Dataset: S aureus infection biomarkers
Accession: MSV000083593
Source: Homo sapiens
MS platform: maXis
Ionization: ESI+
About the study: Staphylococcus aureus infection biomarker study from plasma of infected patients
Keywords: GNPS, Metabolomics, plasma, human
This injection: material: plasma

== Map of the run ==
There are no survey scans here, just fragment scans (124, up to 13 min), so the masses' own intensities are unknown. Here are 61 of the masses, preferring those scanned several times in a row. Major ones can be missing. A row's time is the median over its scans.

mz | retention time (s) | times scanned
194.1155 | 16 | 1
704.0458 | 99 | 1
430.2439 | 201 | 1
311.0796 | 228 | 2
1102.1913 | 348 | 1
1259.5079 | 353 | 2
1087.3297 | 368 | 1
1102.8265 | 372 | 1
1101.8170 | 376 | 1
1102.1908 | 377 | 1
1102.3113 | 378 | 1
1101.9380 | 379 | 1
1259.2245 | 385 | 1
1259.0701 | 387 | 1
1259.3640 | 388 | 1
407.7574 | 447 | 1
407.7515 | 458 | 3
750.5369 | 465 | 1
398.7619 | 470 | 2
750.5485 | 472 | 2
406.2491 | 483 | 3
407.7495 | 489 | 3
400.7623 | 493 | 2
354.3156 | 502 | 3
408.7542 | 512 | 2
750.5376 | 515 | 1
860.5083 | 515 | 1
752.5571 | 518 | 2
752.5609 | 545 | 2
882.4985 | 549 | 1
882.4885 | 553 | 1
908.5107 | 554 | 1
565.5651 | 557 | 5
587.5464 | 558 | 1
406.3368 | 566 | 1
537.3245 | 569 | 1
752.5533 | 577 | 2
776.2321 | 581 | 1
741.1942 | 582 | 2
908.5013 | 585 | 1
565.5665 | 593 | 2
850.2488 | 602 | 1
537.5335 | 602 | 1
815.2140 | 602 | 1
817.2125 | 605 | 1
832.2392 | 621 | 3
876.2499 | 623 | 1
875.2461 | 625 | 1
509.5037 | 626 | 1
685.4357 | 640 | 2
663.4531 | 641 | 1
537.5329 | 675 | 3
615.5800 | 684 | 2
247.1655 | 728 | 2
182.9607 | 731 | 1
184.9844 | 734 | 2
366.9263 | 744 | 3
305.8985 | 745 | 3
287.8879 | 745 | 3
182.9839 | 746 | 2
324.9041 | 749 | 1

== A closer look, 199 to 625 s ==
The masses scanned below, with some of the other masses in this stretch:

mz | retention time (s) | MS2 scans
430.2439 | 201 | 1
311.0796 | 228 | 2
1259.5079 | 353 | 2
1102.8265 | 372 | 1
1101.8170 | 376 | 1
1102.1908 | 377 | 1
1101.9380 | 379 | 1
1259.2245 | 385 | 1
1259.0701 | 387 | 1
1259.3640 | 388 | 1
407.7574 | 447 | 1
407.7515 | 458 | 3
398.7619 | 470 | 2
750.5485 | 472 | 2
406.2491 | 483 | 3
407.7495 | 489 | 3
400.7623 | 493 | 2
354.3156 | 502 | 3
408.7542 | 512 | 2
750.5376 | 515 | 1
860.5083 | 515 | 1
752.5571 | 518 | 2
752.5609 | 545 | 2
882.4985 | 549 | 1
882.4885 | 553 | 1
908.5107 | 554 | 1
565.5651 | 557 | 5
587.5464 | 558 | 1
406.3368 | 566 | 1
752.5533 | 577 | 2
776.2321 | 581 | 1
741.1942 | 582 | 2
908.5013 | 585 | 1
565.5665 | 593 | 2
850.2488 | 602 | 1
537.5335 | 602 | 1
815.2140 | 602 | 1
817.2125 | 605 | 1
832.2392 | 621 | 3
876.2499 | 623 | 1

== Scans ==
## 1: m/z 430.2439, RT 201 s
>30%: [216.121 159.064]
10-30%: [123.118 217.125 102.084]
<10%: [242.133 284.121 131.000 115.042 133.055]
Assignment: [M+H]+ of C21H35NO8, probably COC(=O)CCC(=O)OCCN1C(C)(C)CC(OC(=O)CCC(=O)OC)CC1(C)C. (p = 0.76). Likely class: Carboxylic acids and derivatives.
Chance of each structure for C21H35NO8 [M+H]+:
COC(=O)CCC(=O)OCCN1C(C)(C)CC(OC(=O)CCC(=O)OC)CC1(C)C (0.76)
not listed (0.24)
Peak assignments:
123.118 C9H15+
159.064 C7H11O4+
216.121 C10H18NO4+

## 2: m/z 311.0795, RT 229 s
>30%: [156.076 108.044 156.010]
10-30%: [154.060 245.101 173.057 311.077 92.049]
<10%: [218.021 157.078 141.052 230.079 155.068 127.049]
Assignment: [M+H]+ of C12H14N4O4S, probably Sulfadimethoxine, COc1cc(NS(=O)(=O)c2ccc(N)cc2)nc(OC)n1. (p = 0.78). Likely class: Benzene and substituted derivatives.
Chance of each structure for C12H14N4O4S [M+H]+:
Sulfadimethoxine, COc1cc(NS(=O)(=O)c2ccc(N)cc2)nc(OC)n1 (0.78)
sulphamoprine, COc1cc(OC)nc(NS(=O)(=O)c2ccc(N)cc2)n1 (0.09)
Sulfadoxine, COc1ncnc(NS(=O)(=O)c2ccc(N)cc2)c1OC (0.05)
not listed (0.08)
Peak assignments:
92.049 C6H6N+
108.044 C6H6NO+
127.049 C5H7N2O2+
154.060 C6H8N3O2+
156.010 C6H6NO2S+
156.076 C6H10N3O2+
245.101 C12H13N4O2+
311.077 C12H15N4O4S+ (precursor)

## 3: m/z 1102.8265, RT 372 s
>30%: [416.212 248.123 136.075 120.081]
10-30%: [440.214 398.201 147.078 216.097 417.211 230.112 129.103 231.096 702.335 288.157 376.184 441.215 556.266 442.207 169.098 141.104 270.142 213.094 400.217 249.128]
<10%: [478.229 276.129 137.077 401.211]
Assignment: Low-mass fragments fit 129.103 C6H13N2O+, 120.081 C8H10N+. No confident formula. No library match.

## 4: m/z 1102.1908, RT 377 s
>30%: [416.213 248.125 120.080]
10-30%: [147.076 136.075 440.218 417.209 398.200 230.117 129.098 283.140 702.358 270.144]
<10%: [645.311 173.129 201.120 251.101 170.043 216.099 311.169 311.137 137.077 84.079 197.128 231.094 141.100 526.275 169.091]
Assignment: Low-mass fragments fit 84.079 C5H10N+. No confident formula. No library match.

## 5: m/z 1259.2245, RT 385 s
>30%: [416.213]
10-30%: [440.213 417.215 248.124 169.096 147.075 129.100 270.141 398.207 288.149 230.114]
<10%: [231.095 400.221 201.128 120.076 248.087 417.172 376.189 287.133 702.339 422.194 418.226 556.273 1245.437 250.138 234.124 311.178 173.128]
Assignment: Low-mass fragments fit 147.075 C5H11N2O3+. No confident formula. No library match.

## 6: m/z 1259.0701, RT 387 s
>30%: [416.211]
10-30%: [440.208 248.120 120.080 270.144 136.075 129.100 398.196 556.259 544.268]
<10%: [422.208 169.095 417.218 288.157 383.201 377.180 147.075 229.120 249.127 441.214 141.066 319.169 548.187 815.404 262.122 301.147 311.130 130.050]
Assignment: Low-mass fragments fit 147.075 C5H11N2O3+, 130.050 C5H8NO3+, 120.080 C8H10N+. No confident formula. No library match.

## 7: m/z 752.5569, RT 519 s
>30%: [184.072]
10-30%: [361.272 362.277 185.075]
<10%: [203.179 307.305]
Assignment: Ion formula C43H79NO7P+; adduct and structure open. (p = 0.93). Likely class: Glycerophospholipids. This scan alone may not settle the call.
Peak assignments:
184.072 C5H15NO4P+
203.179 C15H23+
361.272 C23H37O3+

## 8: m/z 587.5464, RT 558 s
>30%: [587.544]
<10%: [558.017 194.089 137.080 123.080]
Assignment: Ion formula C36H72N2NaO2+; adduct and structure open. This ion alone may not settle the call.

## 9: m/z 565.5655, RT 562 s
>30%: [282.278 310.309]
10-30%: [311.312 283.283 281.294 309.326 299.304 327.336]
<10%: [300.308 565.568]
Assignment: Likely N-[2-(hexadecanoylamino)ethyl]octadecanamide, CCCCCCCCCCCCCCCCCC(=O)NCCNC(=O)CCCCCCCCCCCCCCC or a close isomer (C36H72N2O2, [M+H]+). (p = 0.73). Likely class: Fatty Acyls.
Peak assignments:
281.294 C18H37N2+
282.278 C18H36NO+
299.304 C18H39N2O+
309.326 C20H41N2+
310.309 C20H40NO+
327.336 C20H43N2O+
565.568 C36H73N2O2+ (precursor)

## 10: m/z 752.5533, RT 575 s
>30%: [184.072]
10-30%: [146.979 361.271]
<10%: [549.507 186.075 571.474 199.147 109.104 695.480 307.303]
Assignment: Best ion formula, uncertain: C43H79NO7P+. This scan alone may not settle the call. (p = 0.66).
Peak assignments:
184.072 C5H15NO4P+
199.147 C15H19+
361.271 C23H37O3+
571.474 C37H63O4+

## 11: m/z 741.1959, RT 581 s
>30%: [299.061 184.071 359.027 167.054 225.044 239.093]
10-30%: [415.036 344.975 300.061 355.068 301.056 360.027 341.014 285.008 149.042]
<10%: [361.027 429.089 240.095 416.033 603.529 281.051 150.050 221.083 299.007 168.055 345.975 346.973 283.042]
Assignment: Likely siloxane background ion. (p = 0.95)

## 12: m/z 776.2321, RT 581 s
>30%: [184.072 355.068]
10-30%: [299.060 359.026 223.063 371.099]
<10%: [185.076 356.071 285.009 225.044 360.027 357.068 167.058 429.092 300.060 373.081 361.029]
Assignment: Likely siloxane background ion. This scan alone may not settle the call. (p = 0.93)

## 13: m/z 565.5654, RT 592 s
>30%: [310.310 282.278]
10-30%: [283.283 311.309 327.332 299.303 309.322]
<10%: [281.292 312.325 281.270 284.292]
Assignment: Likely N-[2-(hexadecanoylamino)ethyl]octadecanamide, CCCCCCCCCCCCCCCCCC(=O)NCCNC(=O)CCCCCCCCCCCCCCC or a close isomer (C36H72N2O2, [M+H]+). (p = 0.73). Likely class: Fatty Acyls.
Peak assignments:
281.292 C18H37N2+
282.278 C18H36NO+
284.292 C18H38NO+
299.303 C18H39N2O+
310.310 C20H40NO+
312.325 C20H42NO+
327.332 C20H43N2O+

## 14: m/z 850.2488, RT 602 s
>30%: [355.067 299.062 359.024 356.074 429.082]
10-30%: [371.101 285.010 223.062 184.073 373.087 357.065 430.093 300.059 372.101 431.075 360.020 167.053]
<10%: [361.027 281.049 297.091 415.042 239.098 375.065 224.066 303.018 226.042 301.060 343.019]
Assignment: Likely siloxane background ion. (p = 0.95)

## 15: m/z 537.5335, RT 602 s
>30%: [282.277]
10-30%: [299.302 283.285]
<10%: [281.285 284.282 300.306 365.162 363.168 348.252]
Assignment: Tentatively N-[2-(hexadecanoylamino)ethyl]hexadecanamide, CCCCCCCCCCCCCCCC(=O)NCCNC(=O)CCCCCCCCCCCCCCC or a related isomer (C34H68N2O2, [M+H]+). (p = 0.52). Likely class: Fatty Acyls.
Chance of each structure for C34H68N2O2 [M+H]+:
N-[2-(hexadecanoylamino)ethyl]hexadecanamide, CCCCCCCCCCCCCCCC(=O)NCCNC(=O)CCCCCCCCCCCCCCC (0.43)
not listed (0.57)
Peak assignments:
281.285 C19H37O+
282.277 C18H36NO+
299.302 C18H39N2O+

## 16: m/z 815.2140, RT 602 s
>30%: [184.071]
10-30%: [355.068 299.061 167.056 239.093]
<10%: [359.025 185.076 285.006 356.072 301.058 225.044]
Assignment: Likely siloxane background ion. This scan alone may not settle the call. (p = 0.93)

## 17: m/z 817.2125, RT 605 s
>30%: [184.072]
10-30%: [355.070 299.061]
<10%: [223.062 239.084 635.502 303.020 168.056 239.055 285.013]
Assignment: Likely siloxane background ion. This scan alone may not settle the call. (p = 0.93)

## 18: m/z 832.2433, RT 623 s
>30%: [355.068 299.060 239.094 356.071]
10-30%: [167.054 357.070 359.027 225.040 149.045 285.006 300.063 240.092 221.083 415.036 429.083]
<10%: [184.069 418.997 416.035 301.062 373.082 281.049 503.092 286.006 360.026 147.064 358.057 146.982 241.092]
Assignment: Likely siloxane background ion. (p = 0.95)

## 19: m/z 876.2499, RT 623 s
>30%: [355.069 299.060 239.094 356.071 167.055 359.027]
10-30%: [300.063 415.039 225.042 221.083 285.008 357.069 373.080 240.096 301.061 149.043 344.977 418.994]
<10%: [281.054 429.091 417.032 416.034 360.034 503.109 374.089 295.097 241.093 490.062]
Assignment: Likely siloxane background ion. (p = 0.95)

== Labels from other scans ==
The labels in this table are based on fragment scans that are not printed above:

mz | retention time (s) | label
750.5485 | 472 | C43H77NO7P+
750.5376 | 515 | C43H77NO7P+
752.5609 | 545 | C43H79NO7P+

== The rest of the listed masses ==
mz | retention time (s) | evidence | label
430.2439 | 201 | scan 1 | likely COC(=O)CCC(=O)OCCN1C(C)(C)CC(OC(=O)CCC(=O)OC)CC1(C)C, C21H35NO8 [M+H]+, usually a lab contaminant
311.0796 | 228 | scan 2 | likely Sulfadimethoxine, C12H14N4O4S [M+H]+, often an added standard
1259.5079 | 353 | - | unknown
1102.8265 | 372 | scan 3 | unknown
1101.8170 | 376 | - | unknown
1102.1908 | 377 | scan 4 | unknown
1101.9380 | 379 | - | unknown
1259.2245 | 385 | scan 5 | unknown
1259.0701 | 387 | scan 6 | unknown
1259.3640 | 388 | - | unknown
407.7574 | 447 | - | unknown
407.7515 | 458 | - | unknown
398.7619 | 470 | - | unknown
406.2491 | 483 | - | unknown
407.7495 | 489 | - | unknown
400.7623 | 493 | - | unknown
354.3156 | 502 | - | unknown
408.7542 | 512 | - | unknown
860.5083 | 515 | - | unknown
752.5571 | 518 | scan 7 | probably C43H79NO7P+
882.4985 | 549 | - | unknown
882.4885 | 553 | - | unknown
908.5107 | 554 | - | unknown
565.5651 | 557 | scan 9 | likely N-[2-(hexadecanoylamino)ethyl]octadecanamide or an isomer, C36H72N2O2 [M+H]+, usually a lab contaminant
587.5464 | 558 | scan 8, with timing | probably [M+Na]+ of the molecule that gives 565.5651 (likely N-[2-(hexadecanoylamino)ethyl]octadecanamide or an isomer), usually a lab contaminant
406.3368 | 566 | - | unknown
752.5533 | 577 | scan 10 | tentatively C43H79NO7P+
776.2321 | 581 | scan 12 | probably a siloxane background ion
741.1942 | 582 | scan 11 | probably a siloxane background ion
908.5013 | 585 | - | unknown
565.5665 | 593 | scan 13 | likely N-[2-(hexadecanoylamino)ethyl]octadecanamide or an isomer, C36H72N2O2 [M+H]+, usually a lab contaminant
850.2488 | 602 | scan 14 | probably a siloxane background ion
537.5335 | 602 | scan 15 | tentatively N-[2-(hexadecanoylamino)ethyl]hexadecanamide or an isomer, C34H68N2O2 [M+H]+, usually a lab contaminant
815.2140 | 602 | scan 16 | probably a siloxane background ion
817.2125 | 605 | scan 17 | probably a siloxane background ion
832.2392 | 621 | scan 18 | probably a siloxane background ion
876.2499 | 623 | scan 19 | probably a siloxane background ion

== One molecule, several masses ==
- At 557 s, 2 masses probably come from one molecule, likely N-[2-(hexadecanoylamino)ethyl]octadecanamide or an isomer (C36H72N2O2), usually a lab contaminant: 565.5651 [M+H]+ and 587.5464 [M+Na]+.